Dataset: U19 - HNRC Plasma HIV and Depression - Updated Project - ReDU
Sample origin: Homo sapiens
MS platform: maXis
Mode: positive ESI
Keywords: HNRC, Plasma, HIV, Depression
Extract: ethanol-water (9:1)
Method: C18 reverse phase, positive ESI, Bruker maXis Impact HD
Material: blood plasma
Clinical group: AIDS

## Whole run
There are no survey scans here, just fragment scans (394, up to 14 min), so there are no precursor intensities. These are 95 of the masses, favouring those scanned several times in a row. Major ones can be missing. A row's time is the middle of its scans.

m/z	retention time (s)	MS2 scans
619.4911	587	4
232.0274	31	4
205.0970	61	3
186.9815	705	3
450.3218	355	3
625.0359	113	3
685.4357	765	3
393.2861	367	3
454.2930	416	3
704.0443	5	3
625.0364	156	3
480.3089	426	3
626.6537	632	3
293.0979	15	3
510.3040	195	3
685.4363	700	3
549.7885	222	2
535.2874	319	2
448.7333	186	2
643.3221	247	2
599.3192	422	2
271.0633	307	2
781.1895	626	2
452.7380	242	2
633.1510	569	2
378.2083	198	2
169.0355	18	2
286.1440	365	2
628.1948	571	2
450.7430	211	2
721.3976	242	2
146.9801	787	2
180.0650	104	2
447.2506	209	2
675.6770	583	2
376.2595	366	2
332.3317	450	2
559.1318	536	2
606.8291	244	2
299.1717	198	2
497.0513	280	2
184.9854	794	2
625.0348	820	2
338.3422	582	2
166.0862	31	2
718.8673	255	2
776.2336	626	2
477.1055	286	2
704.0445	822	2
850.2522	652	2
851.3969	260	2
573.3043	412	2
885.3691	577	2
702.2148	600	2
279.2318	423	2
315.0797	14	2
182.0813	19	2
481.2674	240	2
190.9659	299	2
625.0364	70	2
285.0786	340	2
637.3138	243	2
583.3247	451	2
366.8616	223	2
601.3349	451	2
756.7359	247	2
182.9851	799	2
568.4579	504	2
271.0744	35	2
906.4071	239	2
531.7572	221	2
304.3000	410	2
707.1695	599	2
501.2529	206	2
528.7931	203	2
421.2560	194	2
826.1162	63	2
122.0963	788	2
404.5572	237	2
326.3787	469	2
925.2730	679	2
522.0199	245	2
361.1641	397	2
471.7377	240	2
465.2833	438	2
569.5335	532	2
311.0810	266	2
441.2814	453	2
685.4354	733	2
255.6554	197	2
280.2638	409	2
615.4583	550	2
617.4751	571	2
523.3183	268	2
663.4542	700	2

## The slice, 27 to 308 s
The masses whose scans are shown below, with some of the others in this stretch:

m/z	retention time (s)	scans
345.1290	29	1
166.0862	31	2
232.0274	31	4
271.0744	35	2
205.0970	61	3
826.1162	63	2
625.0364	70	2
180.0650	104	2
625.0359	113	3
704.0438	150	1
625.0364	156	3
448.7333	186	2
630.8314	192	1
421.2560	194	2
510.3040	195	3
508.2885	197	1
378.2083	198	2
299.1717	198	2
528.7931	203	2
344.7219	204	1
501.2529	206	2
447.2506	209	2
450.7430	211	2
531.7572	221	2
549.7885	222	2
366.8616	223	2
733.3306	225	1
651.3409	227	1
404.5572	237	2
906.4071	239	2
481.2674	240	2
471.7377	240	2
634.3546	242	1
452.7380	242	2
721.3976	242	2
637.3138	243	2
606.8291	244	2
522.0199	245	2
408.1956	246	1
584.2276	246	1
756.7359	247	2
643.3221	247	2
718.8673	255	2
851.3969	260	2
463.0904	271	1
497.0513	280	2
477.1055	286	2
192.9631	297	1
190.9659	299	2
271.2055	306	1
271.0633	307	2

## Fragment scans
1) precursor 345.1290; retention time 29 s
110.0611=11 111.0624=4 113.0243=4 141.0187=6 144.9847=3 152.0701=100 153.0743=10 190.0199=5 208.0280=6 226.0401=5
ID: Low-mass fragments fit 152.0701 C8H10NO2+, 141.0187 C6H5O4+. Formula: undetermined. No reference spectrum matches.

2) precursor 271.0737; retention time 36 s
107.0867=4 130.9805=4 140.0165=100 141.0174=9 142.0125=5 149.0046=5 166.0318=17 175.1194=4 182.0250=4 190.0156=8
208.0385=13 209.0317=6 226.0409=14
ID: C11H15N2O4S+; most likely C11H14N2O4S as [M+H]+. No structure assigned. This scan alone may not settle the call. Estimated probability 0.80.
Ranked candidates for C11H14N2O4S [M+H]+:
- 34% 3-(Cystein-S-yl)paracetamol, CC(=O)Nc1ccc(O)c(SCC(N)C(=O)O)c1
- 5% O=C(O)C1COCCN1C(=O)CCc1cscn1
- 3% O=C(O)C1CN(C(=O)CCc2cscn2)CCO1
- 58% none of these
Peak formulas, by exact mass:
- 140.0165 C6H6NOS+ loss of C5H9NO3
- 142.0125 C5H4NO4+ loss of C6H11NS
- 149.0046 C8H5OS+ loss of C3H10N2O3
- 166.0318 C8H8NOS+ loss of C3H7NO3
- 226.0409 C9H10N2O3S+•

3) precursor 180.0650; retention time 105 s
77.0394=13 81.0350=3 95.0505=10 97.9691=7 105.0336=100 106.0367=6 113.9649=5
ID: Composition C9H10NO3+; not identified further. Estimated probability 0.96. Likely class: Benzene and substituted derivatives. This scan alone may not settle the call.
Peak formulas, by exact mass:
- 77.0394 C6H5+ loss of C3H5NO3
- 105.0336 C7H5O+ loss of C2H5NO2

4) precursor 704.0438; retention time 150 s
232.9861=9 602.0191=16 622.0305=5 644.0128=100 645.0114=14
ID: Ranked ion formulas (unconfirmed): C19H22ClF3N3O20+, score 0.86. The first would be C19H21ClF3N3O20 as [M+H]+. Assuming C19H22ClF3N3O20+: fragment formulas: 644.0128 C18H18ClF3NO19+, 232.9861 C5H7ClFO7+. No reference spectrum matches.

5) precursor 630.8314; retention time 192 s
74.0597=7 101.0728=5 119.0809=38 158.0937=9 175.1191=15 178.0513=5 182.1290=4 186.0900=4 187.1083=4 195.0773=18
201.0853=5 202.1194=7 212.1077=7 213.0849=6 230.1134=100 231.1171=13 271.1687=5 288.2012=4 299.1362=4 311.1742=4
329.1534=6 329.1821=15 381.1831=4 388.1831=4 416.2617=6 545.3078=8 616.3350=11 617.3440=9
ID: Low-mass fragments fit 119.0809 C4H11N2O2+, 74.0597 C3H8NO+. Formula: undetermined. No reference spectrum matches.

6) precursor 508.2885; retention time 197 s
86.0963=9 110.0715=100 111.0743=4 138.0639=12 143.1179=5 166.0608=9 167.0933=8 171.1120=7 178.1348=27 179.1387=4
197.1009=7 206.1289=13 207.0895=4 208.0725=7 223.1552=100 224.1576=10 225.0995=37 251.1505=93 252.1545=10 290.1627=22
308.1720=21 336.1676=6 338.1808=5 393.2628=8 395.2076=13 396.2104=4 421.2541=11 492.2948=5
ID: Low-mass fragments fit 110.0715 C5H8N3+, 86.0963 C5H12N+. Often a marker: 110.0715 (histidine immonium); isomers are possible. Formula: undetermined. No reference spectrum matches.

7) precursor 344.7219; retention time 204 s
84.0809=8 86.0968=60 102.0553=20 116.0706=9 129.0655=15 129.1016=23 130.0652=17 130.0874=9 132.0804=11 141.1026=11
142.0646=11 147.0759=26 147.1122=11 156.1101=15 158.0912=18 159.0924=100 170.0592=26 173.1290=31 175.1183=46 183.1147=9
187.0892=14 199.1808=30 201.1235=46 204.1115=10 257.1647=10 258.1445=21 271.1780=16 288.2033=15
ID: Low-mass fragments fit 142.0646 C10H8N+, 141.1026 C7H13N2O+, 132.0804 C9H10N+, 130.0652 C9H8N+, 129.0655 C5H9N2O2+, 116.0706 C5H10NO2+, 102.0553 C4H8NO2+, 86.0968 C5H12N+, 84.0809 C5H10N+. Often a marker: 130.0652 (indole methylene), 86.0968 (leucine or isoleucine immonium); isomers are possible. Formula: undetermined. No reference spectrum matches.

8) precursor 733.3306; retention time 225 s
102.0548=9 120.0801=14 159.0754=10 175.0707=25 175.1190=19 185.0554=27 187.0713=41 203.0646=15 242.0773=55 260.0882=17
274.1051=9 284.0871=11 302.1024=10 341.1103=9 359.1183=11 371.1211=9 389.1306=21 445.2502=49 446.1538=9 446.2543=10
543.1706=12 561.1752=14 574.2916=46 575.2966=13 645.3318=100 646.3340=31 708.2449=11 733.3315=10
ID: Low-mass fragments fit 102.0548 C4H8NO2+. Formula: undetermined. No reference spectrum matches.

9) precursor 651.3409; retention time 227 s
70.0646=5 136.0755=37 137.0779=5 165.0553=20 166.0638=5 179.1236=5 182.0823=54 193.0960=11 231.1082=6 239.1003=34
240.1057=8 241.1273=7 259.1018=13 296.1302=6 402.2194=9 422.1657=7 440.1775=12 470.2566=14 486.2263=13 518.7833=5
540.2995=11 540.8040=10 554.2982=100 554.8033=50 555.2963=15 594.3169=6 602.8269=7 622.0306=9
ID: Low-mass fragments fit 136.0755 C8H10NO+, 70.0646 C4H8N+. Often a marker: 136.0755 (tyrosine immonium); isomers are possible. Formula: undetermined. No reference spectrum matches.

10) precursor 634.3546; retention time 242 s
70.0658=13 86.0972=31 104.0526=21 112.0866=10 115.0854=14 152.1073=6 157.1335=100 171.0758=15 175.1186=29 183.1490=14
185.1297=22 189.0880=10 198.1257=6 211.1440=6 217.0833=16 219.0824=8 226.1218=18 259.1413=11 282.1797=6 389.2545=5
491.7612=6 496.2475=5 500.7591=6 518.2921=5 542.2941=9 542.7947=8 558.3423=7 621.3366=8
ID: Low-mass fragments fit 171.0758 C7H11N2O3+, 157.1335 C8H17N2O+, 152.1073 C9H14NO+, 112.0866 C5H10N3+. Formula: undetermined. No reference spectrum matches.

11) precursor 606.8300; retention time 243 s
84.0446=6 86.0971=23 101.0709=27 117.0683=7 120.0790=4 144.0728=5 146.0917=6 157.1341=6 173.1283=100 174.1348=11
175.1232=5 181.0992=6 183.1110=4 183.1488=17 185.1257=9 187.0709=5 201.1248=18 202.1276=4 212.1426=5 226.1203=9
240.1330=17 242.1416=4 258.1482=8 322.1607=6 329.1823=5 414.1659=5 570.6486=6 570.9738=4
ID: Low-mass fragments fit 174.1348 C6H16N5O+, 173.1283 C8H17N2O2+, 101.0709 C4H9N2O+, 84.0446 C4H6NO+. Formula: undetermined. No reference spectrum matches.

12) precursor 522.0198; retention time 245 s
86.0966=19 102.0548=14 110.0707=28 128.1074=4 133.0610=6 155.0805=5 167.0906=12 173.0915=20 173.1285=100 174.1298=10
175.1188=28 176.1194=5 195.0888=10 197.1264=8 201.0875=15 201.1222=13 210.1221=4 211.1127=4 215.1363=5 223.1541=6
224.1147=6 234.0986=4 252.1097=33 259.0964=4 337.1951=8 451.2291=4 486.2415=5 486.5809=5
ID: Low-mass fragments fit 173.1285 C8H17N2O2+, 173.0915 C7H13N2O3+, 110.0707 C5H8N3+, 102.0548 C4H8NO2+, 86.0966 C5H12N+. Often a marker: 110.0707 (histidine immonium), 86.0966 (leucine or isoleucine immonium); isomers are possible. Formula: undetermined. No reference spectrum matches.

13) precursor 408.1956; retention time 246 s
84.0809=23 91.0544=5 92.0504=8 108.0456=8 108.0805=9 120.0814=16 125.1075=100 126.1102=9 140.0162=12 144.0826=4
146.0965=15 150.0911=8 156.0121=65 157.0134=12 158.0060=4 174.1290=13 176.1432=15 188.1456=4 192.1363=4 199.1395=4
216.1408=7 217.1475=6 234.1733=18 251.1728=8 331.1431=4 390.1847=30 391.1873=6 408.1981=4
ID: Tentatively CC(C)(O)CN(CC(O)C(N)Cc1ccccc1)S(=O)(=O)c1ccc(N)cc1 (C20H29N3O4S, [M+H]+). Estimated probability 0.62. Likely class: Benzene and substituted derivatives.
Ranked candidates for C20H29N3O4S [M+H]+:
- 62% CC(C)(O)CN(CC(O)C(N)Cc1ccccc1)S(=O)(=O)c1ccc(N)cc1
- 38% none of these
Peak formulas, by exact mass:
- 84.0809 C5H10N+
- 91.0544 C7H7+
- 92.0504 C6H6N+
- 108.0805 C7H10N+
- 120.0814 C8H10N+
- 125.1075 C7H13N2+
- 140.0162 C6H6NOS+
- 146.0965 C10H12N+
- 150.0911 C9H12NO+
- 156.0121 C6H6NO2S+
- 176.1432 C12H18N+
- 216.1408 C11H22NOS+ loss of C9H8N2O3
- 234.1733 C14H22N2O+•
- 390.1847 C20H28N3O3S+ loss of H2O
- 408.1981 precursor

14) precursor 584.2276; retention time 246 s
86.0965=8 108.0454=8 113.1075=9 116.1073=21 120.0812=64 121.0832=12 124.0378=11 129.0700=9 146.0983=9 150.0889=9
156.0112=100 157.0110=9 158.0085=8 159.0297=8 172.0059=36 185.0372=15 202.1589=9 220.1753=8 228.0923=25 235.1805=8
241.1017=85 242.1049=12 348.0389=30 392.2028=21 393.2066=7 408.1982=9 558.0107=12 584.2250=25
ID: Low-mass fragments fit 129.0700 C10H9+, 120.0812 C8H10N+, 116.1073 C6H14NO+, 113.1075 C6H13N2+, 86.0965 C5H12N+. Often a marker: 120.0812 (phenylalanine immonium); isomers are possible. Ranked ion formulas (unconfirmed): C26H38N3O10S+, score 0.11. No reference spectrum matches.

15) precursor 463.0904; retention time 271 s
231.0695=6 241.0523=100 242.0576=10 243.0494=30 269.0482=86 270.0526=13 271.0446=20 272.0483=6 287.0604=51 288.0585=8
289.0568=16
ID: [M+H]+ of C21H19ClN2O8; probably Oxazepam glucuronide, O=C1Nc2ccc(Cl)cc2C(c2ccccc2)=NC1OC1OC(C(=O)O)C(O)C(O)C1O or a near isomer. Estimated probability 0.90. Likely class: Organooxygen compounds.
Peak formulas, by exact mass:
- 241.0523 C14H10ClN2+
- 243.0494 C10H11O7+
- 269.0482 C15H10ClN2O+ loss of C6H10O7
- 271.0446 C11H11O8+ loss of C10H9ClN2

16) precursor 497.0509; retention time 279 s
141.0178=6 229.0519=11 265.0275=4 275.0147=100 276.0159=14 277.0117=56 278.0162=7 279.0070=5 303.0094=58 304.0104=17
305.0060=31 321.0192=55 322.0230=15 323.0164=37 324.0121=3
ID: Composition C21H19Cl2N2O8+; not identified further. Estimated probability 1.00.
Peak formulas, by exact mass:
- 141.0178 C6H5O4+
- 229.0519 C13H10ClN2+
- 277.0117 C10H10ClO7+
- 303.0094 C15H9Cl2N2O+ loss of C6H10O7
- 305.0060 C11H10ClO8+ loss of C10H9ClN2
- 321.0192 C15H11Cl2N2O2+ loss of C6H8O6

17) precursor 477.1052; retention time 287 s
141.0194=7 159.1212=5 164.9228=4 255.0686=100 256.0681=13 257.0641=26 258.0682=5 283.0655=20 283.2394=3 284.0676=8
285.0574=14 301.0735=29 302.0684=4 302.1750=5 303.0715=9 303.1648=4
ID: [M+H]+ of C22H21ClN2O8; probably CN1C(=O)C(OC2OC(C(=O)O)C(O)C(O)C2O)N=C(c2ccccc2)c2cc(Cl)ccc21 or a near isomer. Estimated probability 0.71. Likely class: Organooxygen compounds.
Peak formulas, by exact mass:
- 255.0686 C15H12ClN2+
- 256.0681 C10H12N2O6+•
- 301.0735 C16H14ClN2O2+ loss of C6H8O6

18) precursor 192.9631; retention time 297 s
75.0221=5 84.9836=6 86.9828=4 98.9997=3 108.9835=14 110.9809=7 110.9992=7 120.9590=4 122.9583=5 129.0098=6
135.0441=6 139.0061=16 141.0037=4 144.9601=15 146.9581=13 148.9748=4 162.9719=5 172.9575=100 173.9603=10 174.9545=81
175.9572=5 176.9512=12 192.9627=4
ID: Composition C7H5Cl2O2+; not identified further. The selected precursor is its M+2 isotope peak.

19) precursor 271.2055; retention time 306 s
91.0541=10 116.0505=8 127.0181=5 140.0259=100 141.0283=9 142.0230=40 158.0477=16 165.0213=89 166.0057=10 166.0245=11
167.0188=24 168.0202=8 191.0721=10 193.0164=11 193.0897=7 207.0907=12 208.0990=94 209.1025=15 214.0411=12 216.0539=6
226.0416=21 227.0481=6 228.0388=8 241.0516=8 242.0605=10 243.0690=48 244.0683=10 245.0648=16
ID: Best ion formula, uncertain: C19H27O+.

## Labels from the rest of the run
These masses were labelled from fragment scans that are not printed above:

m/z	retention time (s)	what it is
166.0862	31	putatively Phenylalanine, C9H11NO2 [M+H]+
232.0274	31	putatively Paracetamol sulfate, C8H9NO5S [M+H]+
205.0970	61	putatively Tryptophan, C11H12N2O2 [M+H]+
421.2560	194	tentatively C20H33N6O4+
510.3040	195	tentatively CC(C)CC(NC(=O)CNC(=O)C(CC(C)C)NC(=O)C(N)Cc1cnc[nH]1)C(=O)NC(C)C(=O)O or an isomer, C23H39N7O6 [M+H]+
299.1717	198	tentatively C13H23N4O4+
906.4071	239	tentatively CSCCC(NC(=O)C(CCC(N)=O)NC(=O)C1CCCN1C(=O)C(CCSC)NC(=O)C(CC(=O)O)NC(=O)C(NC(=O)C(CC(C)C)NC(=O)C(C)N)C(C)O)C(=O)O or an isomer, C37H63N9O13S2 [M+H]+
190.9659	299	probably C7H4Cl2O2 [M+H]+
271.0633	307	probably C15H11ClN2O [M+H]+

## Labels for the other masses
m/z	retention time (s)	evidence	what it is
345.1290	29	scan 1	not assigned
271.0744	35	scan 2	probably C11H14N2O4S [M+H]+
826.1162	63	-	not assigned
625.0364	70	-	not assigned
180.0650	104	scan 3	probably C9H10NO3+
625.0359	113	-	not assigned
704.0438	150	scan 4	not assigned
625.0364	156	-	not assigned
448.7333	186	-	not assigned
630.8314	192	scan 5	not assigned
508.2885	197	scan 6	not assigned
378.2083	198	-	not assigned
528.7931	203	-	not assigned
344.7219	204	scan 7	not assigned
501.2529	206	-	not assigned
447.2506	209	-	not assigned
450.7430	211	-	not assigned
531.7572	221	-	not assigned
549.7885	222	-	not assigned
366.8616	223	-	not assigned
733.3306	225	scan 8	not assigned
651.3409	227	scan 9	not assigned
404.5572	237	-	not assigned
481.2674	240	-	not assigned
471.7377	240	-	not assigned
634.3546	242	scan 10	not assigned
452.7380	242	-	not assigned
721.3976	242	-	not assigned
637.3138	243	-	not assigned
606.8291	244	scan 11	not assigned
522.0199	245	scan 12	not assigned
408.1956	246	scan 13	tentatively CC(C)(O)CN(CC(O)C(N)Cc1ccccc1)S(=O)(=O)c1ccc(N)cc1, C20H29N3O4S [M+H]+
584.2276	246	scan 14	not assigned
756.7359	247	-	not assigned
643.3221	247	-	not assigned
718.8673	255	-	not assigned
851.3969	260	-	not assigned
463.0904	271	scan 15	likely Oxazepam glucuronide or an isomer, C21H19ClN2O8 [M+H]+
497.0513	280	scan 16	C21H19Cl2N2O8+
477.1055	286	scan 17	likely CN1C(=O)C(OC2OC(C(=O)O)C(O)C(O)C2O)N=C(c2ccccc2)c2cc(Cl)ccc21 or an isomer, C22H21ClN2O8 [M+H]+
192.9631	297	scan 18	perhaps an isotope peak of C7H5Cl2O2+
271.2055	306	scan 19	tentatively C19H27O+